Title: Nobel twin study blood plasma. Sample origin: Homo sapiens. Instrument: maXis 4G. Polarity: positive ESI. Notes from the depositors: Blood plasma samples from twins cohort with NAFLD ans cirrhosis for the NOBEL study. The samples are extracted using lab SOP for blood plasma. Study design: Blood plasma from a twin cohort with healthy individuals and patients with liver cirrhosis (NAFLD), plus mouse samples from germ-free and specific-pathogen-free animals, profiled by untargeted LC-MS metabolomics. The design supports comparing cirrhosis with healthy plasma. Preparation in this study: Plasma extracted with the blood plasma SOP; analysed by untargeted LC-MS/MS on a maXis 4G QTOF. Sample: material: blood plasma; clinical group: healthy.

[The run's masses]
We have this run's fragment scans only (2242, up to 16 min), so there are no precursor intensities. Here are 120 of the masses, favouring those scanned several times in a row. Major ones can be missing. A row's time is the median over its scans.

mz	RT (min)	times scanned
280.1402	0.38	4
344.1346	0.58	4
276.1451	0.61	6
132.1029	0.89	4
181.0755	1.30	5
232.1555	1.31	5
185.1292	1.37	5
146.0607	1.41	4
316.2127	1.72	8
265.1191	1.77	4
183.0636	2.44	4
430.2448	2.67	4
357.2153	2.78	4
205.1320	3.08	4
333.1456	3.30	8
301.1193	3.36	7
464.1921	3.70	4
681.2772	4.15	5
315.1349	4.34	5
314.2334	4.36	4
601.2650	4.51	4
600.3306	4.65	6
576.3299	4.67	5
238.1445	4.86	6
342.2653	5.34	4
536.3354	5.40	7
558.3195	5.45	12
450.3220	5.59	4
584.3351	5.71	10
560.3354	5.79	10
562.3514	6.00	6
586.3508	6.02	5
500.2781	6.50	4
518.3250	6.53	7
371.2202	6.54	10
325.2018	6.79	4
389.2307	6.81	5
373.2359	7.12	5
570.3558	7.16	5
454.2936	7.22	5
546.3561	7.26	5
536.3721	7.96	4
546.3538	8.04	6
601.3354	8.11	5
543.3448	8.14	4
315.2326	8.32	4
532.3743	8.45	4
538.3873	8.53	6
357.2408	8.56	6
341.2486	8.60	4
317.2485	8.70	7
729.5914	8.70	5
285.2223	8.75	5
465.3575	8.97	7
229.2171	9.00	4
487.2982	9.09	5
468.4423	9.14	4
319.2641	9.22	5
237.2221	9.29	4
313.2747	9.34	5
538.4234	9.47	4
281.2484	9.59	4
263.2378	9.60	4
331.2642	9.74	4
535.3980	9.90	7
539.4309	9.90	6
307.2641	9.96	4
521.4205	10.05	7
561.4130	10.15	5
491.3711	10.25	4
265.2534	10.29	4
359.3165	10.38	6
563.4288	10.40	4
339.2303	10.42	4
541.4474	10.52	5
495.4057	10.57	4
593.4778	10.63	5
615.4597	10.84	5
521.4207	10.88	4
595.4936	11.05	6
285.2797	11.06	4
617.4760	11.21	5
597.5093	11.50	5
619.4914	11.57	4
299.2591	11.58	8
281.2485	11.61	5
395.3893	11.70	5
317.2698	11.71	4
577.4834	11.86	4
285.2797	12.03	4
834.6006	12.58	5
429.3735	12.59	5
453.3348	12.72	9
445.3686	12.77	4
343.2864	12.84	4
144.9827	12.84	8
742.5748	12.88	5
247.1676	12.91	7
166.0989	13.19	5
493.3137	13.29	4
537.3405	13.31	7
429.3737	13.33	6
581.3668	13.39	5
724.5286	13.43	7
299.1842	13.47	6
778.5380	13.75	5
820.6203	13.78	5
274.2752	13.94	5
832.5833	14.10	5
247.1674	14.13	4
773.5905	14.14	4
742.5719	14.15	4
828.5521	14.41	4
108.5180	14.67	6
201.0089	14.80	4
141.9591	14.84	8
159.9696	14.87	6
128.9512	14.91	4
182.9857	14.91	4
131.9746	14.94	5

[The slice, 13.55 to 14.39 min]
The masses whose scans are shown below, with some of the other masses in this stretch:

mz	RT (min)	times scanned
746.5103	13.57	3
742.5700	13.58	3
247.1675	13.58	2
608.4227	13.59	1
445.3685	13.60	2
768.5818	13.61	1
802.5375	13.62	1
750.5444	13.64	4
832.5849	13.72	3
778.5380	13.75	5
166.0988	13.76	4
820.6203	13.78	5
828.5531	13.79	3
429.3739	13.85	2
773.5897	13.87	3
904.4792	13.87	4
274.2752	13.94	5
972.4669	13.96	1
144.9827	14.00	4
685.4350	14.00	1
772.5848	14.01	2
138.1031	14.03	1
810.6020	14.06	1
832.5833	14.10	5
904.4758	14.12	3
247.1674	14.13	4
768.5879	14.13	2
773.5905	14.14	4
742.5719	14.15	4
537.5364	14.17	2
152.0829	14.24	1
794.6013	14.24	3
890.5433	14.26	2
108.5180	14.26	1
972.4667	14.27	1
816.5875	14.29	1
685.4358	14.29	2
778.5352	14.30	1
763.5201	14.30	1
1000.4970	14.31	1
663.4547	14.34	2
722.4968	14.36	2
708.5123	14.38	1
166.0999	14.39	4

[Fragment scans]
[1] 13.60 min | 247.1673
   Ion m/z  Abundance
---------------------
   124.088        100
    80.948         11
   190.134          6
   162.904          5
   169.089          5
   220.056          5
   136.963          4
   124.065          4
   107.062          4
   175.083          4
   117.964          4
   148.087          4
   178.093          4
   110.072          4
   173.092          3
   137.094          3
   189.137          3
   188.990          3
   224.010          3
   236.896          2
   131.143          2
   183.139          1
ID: The ion is C12H19N6+.
Annotated peaks:
190.134 C11H16N3+ loss of CH3N3
124.088 C6H10N3+ loss of C6H9N3

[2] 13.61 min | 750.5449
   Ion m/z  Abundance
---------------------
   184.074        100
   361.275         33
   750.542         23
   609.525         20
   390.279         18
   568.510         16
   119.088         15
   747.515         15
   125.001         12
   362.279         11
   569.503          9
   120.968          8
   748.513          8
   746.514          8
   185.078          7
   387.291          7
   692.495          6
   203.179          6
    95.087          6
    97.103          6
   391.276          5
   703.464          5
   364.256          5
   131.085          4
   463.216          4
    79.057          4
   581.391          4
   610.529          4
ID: The ion is C43H77NO7P+. Class: Glycerophospholipids.
Annotated peaks:
750.542 precursor
609.525 C41H69O3+ loss of C2H8NO4P
568.510 C38H66NO2+ loss of C5H11O5P
387.291 C25H39O3+
361.275 C23H37O3+
184.074 C5H15NO4P+
125.001 C2H6O4P+
120.968 C2H2O4P+
95.087 C7H11+

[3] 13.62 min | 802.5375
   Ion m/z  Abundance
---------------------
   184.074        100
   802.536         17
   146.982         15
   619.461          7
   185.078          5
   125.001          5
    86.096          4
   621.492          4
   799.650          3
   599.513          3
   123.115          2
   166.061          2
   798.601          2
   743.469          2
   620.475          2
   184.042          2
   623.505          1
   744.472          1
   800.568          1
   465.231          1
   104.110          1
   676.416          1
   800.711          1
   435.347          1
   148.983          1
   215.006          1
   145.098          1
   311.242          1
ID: The ion is C44H78NNaO8P+. Class: Glycerophospholipids.
Annotated peaks:
802.536 precursor
146.982 C2H5NaO4P+
86.096 C5H12N+

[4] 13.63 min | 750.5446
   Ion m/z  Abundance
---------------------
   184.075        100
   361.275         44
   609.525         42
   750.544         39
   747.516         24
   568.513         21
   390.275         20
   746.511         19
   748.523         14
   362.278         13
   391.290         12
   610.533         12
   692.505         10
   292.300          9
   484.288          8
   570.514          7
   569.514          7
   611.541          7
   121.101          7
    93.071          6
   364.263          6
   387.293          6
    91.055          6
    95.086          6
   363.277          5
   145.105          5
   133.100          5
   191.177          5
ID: The ion is C43H77NO7P+. Class: Glycerophospholipids.
Annotated peaks:
750.544 precursor
692.505 C40H71NO6P+ loss of C3H6O
611.541 C41H71O3+ loss of C2H6NO4P
610.533 C37H73NO3P+ loss of C6H4O4
609.525 C41H69O3+ loss of C2H8NO4P
568.513 C38H66NO2+ loss of C5H11O5P
391.290 C27H37NO+•
390.275 C24H38O4+•
387.293 C25H39O3+
361.275 C23H37O3+
292.300 C20H38N+
184.075 C5H15NO4P+
121.101 C9H13+
95.086 C7H11+
91.055 C7H7+

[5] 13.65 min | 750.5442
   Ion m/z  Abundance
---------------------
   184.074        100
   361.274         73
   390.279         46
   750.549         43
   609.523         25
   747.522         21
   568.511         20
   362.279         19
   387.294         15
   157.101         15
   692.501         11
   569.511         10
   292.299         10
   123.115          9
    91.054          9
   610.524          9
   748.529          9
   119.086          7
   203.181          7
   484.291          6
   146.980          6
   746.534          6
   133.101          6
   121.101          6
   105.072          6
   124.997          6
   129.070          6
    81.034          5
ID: The ion is C43H77NO7P+. Class: Glycerophospholipids.
Annotated peaks:
750.549 precursor
692.501 C40H71NO6P+ loss of C3H6O
610.524 C40H68NO3+ loss of C3H9O4P
568.511 C38H66NO2+ loss of C5H11O5P
387.294 C28H37N+•
361.274 C23H37O3+
292.299 C20H38N+
203.181 C15H23+
184.074 C5H15NO4P+
133.101 C10H13+
129.070 C10H9+
121.101 C9H13+
119.086 C9H11+
91.054 C7H7+
81.034 C5H5O+

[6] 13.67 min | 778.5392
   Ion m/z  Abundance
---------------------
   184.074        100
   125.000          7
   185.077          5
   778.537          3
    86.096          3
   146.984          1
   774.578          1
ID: [M+H]+ of PC 36:6, C44H76NO8P (rule-based lipid annotation).
Annotated peaks:
778.537 precursor
184.074 C5H15NO4P+
125.000 C2H6O4P+

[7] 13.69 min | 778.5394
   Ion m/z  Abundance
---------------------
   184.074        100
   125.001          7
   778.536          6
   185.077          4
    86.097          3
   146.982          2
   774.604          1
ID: PC 36:6, C44H76NO8P, [M+H]+; phosphatidylcholine by its class-specific fragments.
Annotated peaks:
778.536 precursor
184.074 C5H15NO4P+
125.001 C2H6O4P+

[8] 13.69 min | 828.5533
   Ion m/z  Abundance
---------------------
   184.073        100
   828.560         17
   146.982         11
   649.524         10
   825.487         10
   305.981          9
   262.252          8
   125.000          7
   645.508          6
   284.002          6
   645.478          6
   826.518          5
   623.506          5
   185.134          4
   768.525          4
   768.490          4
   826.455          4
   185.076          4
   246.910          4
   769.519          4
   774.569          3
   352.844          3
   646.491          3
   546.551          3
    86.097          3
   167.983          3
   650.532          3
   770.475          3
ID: The ion is C46H80NNaO8P+. Class: Glycerophospholipids. This ion alone may not settle the call.
Annotated peaks:
828.560 precursor
649.524 C43H69O4+
185.134 C14H17+
146.982 C2H5NaO4P+

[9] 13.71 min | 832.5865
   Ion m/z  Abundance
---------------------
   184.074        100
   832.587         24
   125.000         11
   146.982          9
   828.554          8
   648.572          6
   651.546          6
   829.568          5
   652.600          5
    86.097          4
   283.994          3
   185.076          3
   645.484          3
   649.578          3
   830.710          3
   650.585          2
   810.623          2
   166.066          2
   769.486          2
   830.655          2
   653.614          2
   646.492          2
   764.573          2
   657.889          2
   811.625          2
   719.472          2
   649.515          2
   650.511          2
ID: Ion C48H83NO8P+, likely [M+H]+ of C48H82NO8P; structure open. Class: Glycerophospholipids.
Annotated peaks:
832.587 precursor
184.074 C5H15NO4P+
125.000 C2H6O4P+

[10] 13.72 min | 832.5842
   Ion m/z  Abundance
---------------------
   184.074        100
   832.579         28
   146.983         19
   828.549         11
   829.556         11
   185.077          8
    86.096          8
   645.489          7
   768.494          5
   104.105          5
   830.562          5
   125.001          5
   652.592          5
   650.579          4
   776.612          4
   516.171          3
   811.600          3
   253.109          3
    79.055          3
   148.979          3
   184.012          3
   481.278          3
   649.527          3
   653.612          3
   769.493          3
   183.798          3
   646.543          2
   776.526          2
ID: Ion C48H83NO8P+, likely [M+H]+ of C48H82NO8P; structure open. Class: Glycerophospholipids.
Annotated peaks:
832.579 precursor
652.592 C40H78NO5+ loss of C8H5O3P
645.489 C36H70O7P+ loss of C12H13NO
184.074 C5H15NO4P+
125.001 C2H6O4P+
86.096 C5H12N+

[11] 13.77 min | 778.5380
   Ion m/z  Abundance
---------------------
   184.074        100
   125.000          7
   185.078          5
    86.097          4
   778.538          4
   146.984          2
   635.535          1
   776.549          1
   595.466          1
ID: Level 3: PC 36:6 | C44H76NO8P | [M+H]+.
Annotated peaks:
778.538 precursor
184.074 C5H15NO4P+
125.000 C2H6O4P+

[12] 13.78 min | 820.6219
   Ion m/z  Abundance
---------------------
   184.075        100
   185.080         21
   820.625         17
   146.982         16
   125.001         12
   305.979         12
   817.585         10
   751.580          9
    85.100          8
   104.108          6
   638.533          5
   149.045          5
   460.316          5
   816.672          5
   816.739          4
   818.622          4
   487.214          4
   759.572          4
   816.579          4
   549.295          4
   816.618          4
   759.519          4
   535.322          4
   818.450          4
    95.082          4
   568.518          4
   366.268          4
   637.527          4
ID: Lipid PC O-40:6 (C48H86NO7P, [M+H]+); chains and positions are not fixed.
Annotated peaks:
759.572 C46H80O6P+ loss of C2H7NO
184.075 C5H15NO4P+
125.001 C2H6O4P+
104.108 C5H14NO+

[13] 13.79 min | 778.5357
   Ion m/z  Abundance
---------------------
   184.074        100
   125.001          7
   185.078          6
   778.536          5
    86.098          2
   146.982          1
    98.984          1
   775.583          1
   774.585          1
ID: Fragments are those of a phosphatidylcholine. Mass fits PC 36:6, C44H76NO8P, as [M+H]+. Sum composition; the individual chains are not resolved.
Annotated peaks:
778.536 precursor
184.074 C5H15NO4P+
125.001 C2H6O4P+

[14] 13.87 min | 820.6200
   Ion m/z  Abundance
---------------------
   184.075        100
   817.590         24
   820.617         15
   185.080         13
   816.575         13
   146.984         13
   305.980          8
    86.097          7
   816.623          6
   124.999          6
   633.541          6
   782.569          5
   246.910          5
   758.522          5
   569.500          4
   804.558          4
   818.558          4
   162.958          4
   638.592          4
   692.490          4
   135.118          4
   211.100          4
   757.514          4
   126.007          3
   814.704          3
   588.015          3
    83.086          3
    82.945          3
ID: Ion C48H87NO7P+, likely [M+H]+ of C48H86NO7P; structure open. Class: Glycerophospholipids.
Annotated peaks:
820.617 precursor
633.541 C40H74O3P+ loss of C8H13NO4
184.075 C5H15NO4P+
146.984 C4H4O4P+
86.097 C5H12N+

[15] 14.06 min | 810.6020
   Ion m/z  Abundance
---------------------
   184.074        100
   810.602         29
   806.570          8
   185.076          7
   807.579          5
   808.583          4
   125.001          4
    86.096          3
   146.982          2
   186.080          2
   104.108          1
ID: PC 38:4, C46H84NO8P, [M+H]+; phosphatidylcholine by its class-specific fragments. Sum composition; the individual chains are not resolved.
Annotated peaks:
810.602 precursor
184.074 C5H15NO4P+
125.001 C2H6O4P+

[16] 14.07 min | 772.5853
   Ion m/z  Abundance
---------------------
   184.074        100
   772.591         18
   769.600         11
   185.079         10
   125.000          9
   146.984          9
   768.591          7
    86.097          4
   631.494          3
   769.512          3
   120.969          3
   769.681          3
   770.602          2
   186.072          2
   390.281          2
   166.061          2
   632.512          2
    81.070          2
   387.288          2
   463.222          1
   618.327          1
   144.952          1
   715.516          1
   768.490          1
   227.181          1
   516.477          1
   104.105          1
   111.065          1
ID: Ion C43H83NO8P+, likely [M+H]+ of C43H82NO8P; structure open. Class: Glycerophospholipids.
Annotated peaks:
772.591 precursor
184.074 C5H15NO4P+
146.984 C4H4O4P+
125.000 C2H6O4P+

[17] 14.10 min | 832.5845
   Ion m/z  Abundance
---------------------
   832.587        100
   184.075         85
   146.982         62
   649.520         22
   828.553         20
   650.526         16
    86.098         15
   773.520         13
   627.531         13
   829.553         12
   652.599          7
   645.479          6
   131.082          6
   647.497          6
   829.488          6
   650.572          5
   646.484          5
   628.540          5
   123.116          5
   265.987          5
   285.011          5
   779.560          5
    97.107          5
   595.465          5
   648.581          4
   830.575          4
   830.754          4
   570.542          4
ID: Comes out with scan 15, and together they fit one molecule, C46H84NO8P, as [M+H]+ there and [M+Na]+ here. So this ion is probably C46H84NNaO8P+.
Annotated peaks:
832.587 precursor
628.540 C35H76NNaO4P+
146.982 C2H5NaO4P+

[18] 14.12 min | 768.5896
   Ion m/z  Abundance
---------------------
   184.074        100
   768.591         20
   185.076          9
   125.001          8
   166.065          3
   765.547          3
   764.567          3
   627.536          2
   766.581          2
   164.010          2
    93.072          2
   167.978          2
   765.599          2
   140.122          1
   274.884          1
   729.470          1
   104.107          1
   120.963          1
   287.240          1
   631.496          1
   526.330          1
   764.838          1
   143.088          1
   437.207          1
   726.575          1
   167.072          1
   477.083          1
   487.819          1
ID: [M+H]+ of PC O-36:4, C44H82NO7P (rule-based lipid annotation).
Annotated peaks:
768.591 precursor
184.074 C5H15NO4P+
125.001 C2H6O4P+

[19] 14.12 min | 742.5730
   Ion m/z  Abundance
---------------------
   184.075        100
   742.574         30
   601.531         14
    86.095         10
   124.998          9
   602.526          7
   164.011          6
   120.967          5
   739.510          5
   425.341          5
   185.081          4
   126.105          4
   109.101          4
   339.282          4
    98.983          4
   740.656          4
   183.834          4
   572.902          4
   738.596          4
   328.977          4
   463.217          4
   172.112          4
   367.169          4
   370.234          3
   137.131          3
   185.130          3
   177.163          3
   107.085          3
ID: ether phosphatidylcholine; PC O-34:3; C42H80NO7P; [M+H]+. Sum composition; the individual chains are not resolved.
Annotated peaks:
742.574 precursor
602.526 C35H73NO4P+ loss of C7H8O3
601.531 C36H74O4P+ loss of C6H7NO3
425.341 C22H50O5P+
184.075 C5H15NO4P+
164.011 C4H7NO4P+
109.101 C8H13+

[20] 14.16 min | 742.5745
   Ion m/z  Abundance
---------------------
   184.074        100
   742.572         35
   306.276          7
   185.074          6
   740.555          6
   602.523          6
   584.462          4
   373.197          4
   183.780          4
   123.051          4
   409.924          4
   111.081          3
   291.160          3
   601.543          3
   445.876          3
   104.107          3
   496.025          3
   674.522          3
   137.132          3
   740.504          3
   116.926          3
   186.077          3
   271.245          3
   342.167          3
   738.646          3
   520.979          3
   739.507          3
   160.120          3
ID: Lipid: PC O-34:3 (C42H80NO7P, [M+H]+).
Annotated peaks:
742.572 precursor
184.074 C5H15NO4P+

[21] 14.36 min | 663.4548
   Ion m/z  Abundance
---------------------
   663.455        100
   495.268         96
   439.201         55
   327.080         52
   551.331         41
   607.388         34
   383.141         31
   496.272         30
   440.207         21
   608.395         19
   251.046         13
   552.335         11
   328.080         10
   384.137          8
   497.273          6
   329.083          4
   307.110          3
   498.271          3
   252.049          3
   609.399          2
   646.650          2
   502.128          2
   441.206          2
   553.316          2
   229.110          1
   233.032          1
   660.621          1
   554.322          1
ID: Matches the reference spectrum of Tris(2,4-di-tert-butylphenyl)phosphate. Formula C42H63O4P, ion [M+H]+, structure CC(C)(C)c1cc(C(C)(C)C)ccc1OP(=O)(Oc1ccc(C(C)(C)C)cc1C(C)(C)C)Oc1ccc(C(C)(C)C)cc1C(C)(C)C. Belongs to Organic phosphoric acids and derivatives.
Annotated peaks:
663.455 precursor
551.331 C34H48O4P+ loss of C8H16
495.268 C30H40O4P+ loss of C12H24
383.141 C22H24O4P+

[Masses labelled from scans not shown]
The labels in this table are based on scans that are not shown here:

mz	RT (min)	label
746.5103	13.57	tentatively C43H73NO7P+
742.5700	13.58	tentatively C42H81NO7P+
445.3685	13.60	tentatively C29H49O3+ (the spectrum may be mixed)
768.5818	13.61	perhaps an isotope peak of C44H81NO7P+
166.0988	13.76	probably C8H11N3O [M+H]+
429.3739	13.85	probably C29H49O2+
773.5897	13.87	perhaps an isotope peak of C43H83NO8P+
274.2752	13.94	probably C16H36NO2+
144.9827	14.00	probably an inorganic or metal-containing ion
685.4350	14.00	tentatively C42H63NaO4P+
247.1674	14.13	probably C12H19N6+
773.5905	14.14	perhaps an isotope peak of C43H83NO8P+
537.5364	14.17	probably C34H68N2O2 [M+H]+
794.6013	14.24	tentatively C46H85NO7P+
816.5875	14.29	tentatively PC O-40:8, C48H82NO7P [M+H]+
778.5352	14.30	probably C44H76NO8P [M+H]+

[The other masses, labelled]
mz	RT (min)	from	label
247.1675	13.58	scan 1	C12H19N6+
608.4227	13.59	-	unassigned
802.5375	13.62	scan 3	C44H78NNaO8P+
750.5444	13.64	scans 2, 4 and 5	C43H77NO7P+
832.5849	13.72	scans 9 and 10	probably C48H82NO8P [M+H]+
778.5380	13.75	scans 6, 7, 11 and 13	PC 36:6, C44H76NO8P [M+H]+
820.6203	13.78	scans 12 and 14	PC O-40:6, C48H86NO7P [M+H]+
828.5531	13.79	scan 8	probably C46H80NNaO8P+
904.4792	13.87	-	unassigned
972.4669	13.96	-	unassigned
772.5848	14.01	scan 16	probably C43H82NO8P [M+H]+
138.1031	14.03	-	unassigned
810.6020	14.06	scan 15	PC 38:4, C46H84NO8P [M+H]+
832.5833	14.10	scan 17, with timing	probably [M+Na]+ of the molecule that gives 810.6020 (PC 38:4)
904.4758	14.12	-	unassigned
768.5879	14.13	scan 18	PC O-36:4, C44H82NO7P [M+H]+
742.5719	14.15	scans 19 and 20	PC O-34:3, C42H80NO7P [M+H]+
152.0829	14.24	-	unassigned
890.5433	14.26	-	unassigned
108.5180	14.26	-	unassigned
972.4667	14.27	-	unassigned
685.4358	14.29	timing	probably [M+Na]+ of the molecule that gives 663.4547 (putatively Tris(2,4-di-tert-butylphenyl)phosphate), usually a lab contaminant
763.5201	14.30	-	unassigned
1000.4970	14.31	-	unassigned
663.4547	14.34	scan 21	putatively Tris(2,4-di-tert-butylphenyl)phosphate, C42H63O4P [M+H]+, usually a lab contaminant
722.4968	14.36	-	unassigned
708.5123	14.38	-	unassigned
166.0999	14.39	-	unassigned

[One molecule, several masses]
- At 14.06 min, 2 masses probably come from one molecule, PC 38:4 (C46H84NO8P): 810.6020 [M+H]+ and 832.5833 [M+Na]+.
- At 14.34 min, 2 masses probably come from one molecule, putatively Tris(2,4-di-tert-butylphenyl)phosphate (C42H63O4P), usually a lab contaminant: 663.4547 [M+H]+ and 685.4358 [M+Na]+.